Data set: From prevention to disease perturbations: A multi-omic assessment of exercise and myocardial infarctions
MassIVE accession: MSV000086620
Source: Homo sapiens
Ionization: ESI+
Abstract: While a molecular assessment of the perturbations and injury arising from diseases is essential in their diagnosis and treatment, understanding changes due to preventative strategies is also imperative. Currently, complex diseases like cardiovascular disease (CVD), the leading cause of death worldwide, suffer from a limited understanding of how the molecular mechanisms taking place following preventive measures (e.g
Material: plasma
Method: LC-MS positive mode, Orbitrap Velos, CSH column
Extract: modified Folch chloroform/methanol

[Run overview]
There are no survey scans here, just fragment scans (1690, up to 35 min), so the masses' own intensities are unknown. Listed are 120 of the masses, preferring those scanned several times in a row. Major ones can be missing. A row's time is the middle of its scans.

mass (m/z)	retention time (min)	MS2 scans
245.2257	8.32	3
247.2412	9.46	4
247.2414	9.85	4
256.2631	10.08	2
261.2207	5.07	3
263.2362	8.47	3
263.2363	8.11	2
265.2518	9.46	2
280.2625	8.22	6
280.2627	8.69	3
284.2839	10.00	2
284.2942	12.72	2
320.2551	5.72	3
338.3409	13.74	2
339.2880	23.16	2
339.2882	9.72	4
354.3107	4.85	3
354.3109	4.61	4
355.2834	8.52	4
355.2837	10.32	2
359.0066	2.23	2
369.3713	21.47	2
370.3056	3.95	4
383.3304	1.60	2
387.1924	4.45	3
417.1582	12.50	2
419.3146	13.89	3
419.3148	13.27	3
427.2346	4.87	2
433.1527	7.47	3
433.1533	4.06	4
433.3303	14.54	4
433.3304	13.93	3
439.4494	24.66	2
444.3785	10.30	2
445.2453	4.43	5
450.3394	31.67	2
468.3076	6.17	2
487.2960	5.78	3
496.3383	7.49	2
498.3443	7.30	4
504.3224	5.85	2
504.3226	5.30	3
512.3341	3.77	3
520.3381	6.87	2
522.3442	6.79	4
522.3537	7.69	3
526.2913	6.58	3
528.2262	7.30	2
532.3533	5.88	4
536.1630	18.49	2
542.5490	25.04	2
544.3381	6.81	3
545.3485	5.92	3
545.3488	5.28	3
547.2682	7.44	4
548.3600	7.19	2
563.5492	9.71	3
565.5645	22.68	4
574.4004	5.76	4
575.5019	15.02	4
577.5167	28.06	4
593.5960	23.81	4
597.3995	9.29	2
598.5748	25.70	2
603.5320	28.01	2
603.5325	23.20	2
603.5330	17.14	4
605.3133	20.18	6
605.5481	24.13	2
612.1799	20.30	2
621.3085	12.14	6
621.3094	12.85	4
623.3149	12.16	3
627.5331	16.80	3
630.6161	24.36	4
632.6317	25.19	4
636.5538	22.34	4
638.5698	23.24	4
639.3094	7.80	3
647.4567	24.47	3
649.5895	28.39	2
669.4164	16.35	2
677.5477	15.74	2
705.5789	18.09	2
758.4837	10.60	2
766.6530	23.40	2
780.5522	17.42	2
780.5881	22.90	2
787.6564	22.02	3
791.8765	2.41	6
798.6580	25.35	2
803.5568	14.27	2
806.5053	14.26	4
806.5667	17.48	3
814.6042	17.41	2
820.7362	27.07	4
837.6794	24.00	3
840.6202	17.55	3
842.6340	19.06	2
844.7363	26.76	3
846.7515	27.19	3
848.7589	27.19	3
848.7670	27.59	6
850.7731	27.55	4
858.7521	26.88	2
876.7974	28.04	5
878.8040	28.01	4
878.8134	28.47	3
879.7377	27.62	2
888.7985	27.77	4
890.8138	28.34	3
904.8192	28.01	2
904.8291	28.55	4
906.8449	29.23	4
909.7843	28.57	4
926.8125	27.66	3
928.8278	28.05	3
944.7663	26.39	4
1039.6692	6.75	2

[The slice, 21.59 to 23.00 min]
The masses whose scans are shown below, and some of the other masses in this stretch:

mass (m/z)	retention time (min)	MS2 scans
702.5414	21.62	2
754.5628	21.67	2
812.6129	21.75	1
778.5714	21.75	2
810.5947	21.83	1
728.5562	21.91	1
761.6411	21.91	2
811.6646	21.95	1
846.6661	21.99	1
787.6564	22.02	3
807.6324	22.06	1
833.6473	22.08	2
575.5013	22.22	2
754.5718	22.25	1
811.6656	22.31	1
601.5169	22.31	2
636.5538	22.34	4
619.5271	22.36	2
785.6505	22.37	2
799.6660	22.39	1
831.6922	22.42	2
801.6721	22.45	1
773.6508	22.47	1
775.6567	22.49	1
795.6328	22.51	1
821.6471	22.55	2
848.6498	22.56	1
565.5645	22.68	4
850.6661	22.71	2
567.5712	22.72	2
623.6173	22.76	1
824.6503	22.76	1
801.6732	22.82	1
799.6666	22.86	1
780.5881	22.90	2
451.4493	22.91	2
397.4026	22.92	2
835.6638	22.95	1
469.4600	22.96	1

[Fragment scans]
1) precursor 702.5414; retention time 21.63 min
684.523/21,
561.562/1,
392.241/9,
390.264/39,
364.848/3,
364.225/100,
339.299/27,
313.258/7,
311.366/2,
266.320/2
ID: Likely formula C39H76NO7P ([M+H]+, ion C39H77NO7P+). Estimated probability 0.75. Likely class: Glycerophospholipids. This scan alone may not settle the call.
Fragment ions:
364.225 = C17H35NO5P+

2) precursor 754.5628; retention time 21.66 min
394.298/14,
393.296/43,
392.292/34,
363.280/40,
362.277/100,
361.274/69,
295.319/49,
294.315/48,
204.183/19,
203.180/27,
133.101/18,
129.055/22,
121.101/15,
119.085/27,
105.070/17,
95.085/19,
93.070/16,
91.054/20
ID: Low-mass fragments fit 133.101 C10H13+, 129.055 C6H9O3+, 121.101 C9H13+, 119.085 C9H11+, 105.070 C8H9+, 95.085 C7H11+, 93.070 C7H9+, 91.054 C7H7+. Possible markers: 91.054 (benzyl or tropylium).

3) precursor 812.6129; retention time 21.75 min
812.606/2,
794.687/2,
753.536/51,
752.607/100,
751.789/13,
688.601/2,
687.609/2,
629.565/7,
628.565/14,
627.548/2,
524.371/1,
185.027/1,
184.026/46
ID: Likely formula C46H86NO8P ([M+H]+, ion C46H87NO8P+). This scan alone may not settle the call. Estimated probability 0.91.
Fragment ions:
628.565 = C41H74NO3+
752.607 = C45H85O6P+•
812.606 = C46H87NO8P+ (precursor)

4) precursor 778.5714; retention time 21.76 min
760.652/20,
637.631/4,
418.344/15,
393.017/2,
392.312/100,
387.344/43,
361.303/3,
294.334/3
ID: Ion formula C45H81NO7P+; adduct and structure open. This scan alone may not settle the call.

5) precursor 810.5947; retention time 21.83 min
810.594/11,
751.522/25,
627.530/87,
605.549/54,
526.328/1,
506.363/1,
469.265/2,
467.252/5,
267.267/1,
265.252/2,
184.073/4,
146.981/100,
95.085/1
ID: Ion formula C44H86NNaO8P+; adduct and structure open. This scan alone may not settle the call. Estimated probability 0.92.
Fragment ions:
146.981 = C2H5NaO4P+
467.252 = C23H41NaO6P+
627.530 = C39H72NaO4+
751.522 = C41H77NaO8P+
810.594 = C44H86NNaO8P+ (precursor)

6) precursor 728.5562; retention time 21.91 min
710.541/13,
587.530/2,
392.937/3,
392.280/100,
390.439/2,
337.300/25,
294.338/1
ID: Ion formula probably C41H79NO7P+. Estimated probability 0.83. Likely class: Glycerophospholipids. This scan alone may not settle the call.
Fragment ions:
392.280 = C23H38NO4+

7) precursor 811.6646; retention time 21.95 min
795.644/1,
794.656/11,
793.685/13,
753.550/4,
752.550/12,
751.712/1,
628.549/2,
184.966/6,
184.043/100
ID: Probably SM 42:3;O2, C47H91N2O6P, as [M+H]+. This scan alone may not settle the call. Estimated probability 0.75.

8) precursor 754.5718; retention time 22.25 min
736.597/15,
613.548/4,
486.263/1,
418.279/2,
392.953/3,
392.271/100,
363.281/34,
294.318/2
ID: Ion formula probably C43H81NO7P+. Estimated probability 0.74.

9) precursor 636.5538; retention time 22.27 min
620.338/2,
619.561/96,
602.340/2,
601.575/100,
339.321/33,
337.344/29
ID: Likely inorganic or metal-containing ion. Estimated probability 0.80.

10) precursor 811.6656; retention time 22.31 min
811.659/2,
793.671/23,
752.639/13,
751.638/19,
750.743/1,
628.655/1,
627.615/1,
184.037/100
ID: Tentatively the lipid SM 42:3;O2 (C47H91N2O6P, [M+H]+). This scan alone may not settle the call. Estimated probability 0.67.
Fragment ions:
184.037 = C4H11NO5P+
751.638 = C46H88O5P+
811.659 = C47H92N2O6P+ (precursor)

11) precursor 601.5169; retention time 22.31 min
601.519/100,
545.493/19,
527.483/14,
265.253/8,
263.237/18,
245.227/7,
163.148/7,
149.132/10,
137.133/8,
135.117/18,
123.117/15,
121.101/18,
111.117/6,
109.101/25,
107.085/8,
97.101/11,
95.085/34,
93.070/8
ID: Ion formula probably C39H69O4+. Estimated probability 0.85.
Fragment ions:
93.070 = C7H9+
95.085 = C7H11+
97.101 = C7H13+
107.085 = C8H11+
109.101 = C8H13+
111.117 = C8H15+
121.101 = C9H13+
123.117 = C9H15+
135.117 = C10H15+
137.133 = C10H17+
149.132 = C11H17+
163.148 = C12H19+
245.227 = C18H29+
263.237 = C18H31O+
265.253 = C18H33O+
527.483 = C36H63O2+
545.493 = C36H65O3+
601.519 = C39H69O4+ (precursor)

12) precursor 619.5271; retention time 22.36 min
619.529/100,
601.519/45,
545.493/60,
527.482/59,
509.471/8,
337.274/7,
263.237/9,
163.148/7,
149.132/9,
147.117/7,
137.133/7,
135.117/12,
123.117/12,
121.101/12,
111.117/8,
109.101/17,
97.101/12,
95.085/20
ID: Ion formula C39H71O5+; adduct and structure open. Estimated probability 0.97.
Fragment ions:
95.085 = C7H11+
97.101 = C7H13+
109.101 = C8H13+
111.117 = C8H15+
121.101 = C9H13+
123.117 = C9H15+
135.117 = C10H15+
137.133 = C10H17+
147.117 = C11H15+
149.132 = C11H17+
163.148 = C12H19+
263.237 = C18H31O+
337.274 = C21H37O3+
509.471 = C36H61O+
527.482 = C36H63O2+
545.493 = C36H65O3+
601.519 = C39H69O4+
619.529 = C39H71O5+ (precursor)

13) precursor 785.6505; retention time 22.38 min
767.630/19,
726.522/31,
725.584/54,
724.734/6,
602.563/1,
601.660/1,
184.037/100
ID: Probably SM 40:2;O2, C45H89N2O6P, as [M+H]+. Estimated probability 0.77.
Fragment ions:
184.037 = C4H11NO5P+
725.584 = C43H82O6P+

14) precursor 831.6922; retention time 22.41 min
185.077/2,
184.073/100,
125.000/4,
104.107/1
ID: Likely formula C47H95N2O7P ([M+H]+, ion C47H96N2O7P+). Estimated probability 0.83.
Fragment ions:
125.000 = C2H6O4P+
184.073 = C5H15NO4P+

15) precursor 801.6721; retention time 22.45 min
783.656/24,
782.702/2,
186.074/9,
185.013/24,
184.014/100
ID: Probably SM 41:2;O2, C46H91N2O6P, as [M+H]+. The selected precursor is its M+2 isotope peak. Estimated probability 0.89.

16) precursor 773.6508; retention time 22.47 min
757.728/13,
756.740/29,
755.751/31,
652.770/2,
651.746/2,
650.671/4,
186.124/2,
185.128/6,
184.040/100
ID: Ion formula probably C44H90N2O6P+.

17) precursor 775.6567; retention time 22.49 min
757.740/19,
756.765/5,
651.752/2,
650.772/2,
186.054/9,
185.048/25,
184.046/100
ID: Ion formula probably C44H90N2O6P+. The selected precursor is its M+2 isotope peak.

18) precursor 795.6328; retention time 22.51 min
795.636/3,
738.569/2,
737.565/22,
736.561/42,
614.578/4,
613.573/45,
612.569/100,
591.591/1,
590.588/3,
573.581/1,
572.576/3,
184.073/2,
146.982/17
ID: Likely formula C44H89N2O6P ([M+Na]+, ion C44H89N2NaO6P+). Estimated probability 0.78. Likely class: Sphingolipids.
Fragment ions:
146.982 = C2H5NaO4P+
736.561 = C41H80NNaO6P+
795.636 = C44H89N2NaO6P+ (precursor)

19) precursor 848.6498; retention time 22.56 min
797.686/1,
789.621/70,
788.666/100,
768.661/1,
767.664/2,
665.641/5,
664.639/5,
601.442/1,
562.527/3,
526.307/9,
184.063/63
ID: Ion formula probably C50H91NO7P+. This scan alone may not settle the call.

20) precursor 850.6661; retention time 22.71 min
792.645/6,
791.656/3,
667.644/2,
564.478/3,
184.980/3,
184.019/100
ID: Ion formula C50H93NO7P+; adduct and structure open. This scan alone may not settle the call. Much of the strong signal is not assigned to this ion.

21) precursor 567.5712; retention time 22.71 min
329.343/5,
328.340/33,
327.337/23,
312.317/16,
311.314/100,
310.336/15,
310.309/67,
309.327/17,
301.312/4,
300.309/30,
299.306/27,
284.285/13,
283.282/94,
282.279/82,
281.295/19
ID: Ion formula C36H73N2O2+; adduct and structure open. The selected precursor is its M+2 isotope peak.

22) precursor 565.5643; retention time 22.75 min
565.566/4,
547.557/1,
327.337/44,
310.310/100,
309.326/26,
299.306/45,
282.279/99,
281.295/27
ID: [M+H]+ of C36H72N2O2; probably N-[2-(hexadecanoylamino)ethyl]octadecanamide, CCCCCCCCCCCCCCCCCC(=O)NCCNC(=O)CCCCCCCCCCCCCCC or a near isomer. Estimated probability 0.73. Likely class: Fatty Acyls.
Fragment ions:
281.295 = C18H37N2+
282.279 = C18H36NO+
299.306 = C18H39N2O+
309.326 = C20H41N2+
310.310 = C20H40NO+
327.337 = C20H43N2O+
565.566 = C36H73N2O2+ (precursor)

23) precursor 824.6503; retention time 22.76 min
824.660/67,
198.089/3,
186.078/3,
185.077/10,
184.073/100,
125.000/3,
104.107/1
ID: [M+H]+ of PC O-40:4, C48H90NO7P (rule-based lipid annotation).
Fragment ions:
184.073 = C5H15NO4P+
824.660 = C48H91NO7P+ (precursor)

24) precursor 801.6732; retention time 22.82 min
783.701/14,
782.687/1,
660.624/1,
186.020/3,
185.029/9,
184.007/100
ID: Tentatively the lipid SM 41:2;O2 (C46H91N2O6P, [M+H]+). The selected precursor is its M+2 isotope peak. Estimated probability 0.64.

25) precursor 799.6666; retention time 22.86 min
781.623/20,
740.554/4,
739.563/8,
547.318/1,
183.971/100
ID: Ion formula probably C46H92N2O6P+. This scan alone may not settle the call. Much of the strong signal is not assigned to this ion.

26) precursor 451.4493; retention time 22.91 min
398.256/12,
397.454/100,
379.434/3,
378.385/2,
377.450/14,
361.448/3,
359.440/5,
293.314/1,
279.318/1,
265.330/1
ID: Ion formula C30H59O2+; adduct and structure open. This ion alone may not settle the call. Much of the strong signal is not assigned to this ion.

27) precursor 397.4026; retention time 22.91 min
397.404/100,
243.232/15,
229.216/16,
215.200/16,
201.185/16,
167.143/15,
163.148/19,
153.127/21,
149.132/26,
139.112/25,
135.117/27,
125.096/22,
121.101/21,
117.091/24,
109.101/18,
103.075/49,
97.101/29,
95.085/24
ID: Ion formula probably C26H53O2+. Estimated probability 0.85. Likely class: Fatty Acyls.
Fragment ions:
95.085 = C7H11+
97.101 = C7H13+
103.075 = C5H11O2+
109.101 = C8H13+
117.091 = C6H13O2+
121.101 = C9H13+
125.096 = C8H13O+
135.117 = C10H15+
139.112 = C9H15O+
149.132 = C11H17+
153.127 = C10H17O+
163.148 = C12H19+
167.143 = C11H19O+
201.185 = C12H25O2+
215.200 = C13H27O2+
229.216 = C14H29O2+
243.232 = C15H31O2+
397.404 = C26H53O2+ (precursor)

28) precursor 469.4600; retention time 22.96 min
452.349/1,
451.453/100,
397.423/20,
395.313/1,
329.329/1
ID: Ion formula C30H61O3+; adduct and structure open.

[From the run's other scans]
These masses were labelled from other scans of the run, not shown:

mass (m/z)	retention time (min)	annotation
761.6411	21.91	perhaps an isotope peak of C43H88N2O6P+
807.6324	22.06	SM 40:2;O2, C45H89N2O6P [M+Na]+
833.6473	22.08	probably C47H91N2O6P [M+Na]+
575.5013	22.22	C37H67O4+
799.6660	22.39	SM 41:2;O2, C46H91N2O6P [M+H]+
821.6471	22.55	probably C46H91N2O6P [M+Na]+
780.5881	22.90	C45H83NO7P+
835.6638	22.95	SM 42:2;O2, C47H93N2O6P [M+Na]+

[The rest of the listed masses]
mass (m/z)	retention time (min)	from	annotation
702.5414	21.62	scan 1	probably C39H76NO7P [M+H]+
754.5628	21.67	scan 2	no label
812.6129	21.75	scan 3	probably C46H86NO8P [M+H]+
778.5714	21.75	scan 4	probably C45H81NO7P+
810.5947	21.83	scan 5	probably C44H86NNaO8P+
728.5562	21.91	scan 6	tentatively C41H79NO7P+
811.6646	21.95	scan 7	likely SM 42:3;O2, C47H91N2O6P [M+H]+
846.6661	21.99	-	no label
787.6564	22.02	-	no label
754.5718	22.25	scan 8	tentatively C43H81NO7P+
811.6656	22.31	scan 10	tentatively SM 42:3;O2, C47H91N2O6P [M+H]+
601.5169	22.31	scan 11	tentatively C39H69O4+
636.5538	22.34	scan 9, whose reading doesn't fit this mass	no label
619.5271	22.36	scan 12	C39H71O5+
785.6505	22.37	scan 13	likely SM 40:2;O2, C45H89N2O6P [M+H]+
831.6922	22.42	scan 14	probably C47H95N2O7P [M+H]+
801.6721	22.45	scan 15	perhaps an isotope peak of C46H92N2O6P+
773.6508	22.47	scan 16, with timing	probably [M+H]+ of the molecule that gives 795.6328 (C44H89N2O6P)
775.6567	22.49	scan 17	perhaps an isotope peak of C44H90N2O6P+
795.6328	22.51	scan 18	probably C44H89N2O6P [M+Na]+
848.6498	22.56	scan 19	tentatively C50H91NO7P+
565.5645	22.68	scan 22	likely N-[2-(hexadecanoylamino)ethyl]octadecanamide or an isomer, C36H72N2O2 [M+H]+, usually a lab contaminant
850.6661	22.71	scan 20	probably C50H93NO7P+ (the spectrum may be mixed)
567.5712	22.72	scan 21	perhaps an isotope peak of C36H73N2O2+
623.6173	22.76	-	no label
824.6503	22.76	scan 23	PC O-40:4, C48H90NO7P [M+H]+
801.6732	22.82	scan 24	perhaps an isotope peak of C46H92N2O6P+
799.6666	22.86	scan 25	tentatively C46H92N2O6P+ (the spectrum may be mixed)
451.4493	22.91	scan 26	probably C30H59O2+ (the spectrum may be mixed)
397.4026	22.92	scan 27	tentatively C26H53O2+
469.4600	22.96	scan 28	probably C30H61O3+

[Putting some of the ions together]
- At 22.51 min, 2 masses probably come from one molecule, C44H89N2O6P: 795.6328 [M+Na]+ and 773.6508 [M+H]+.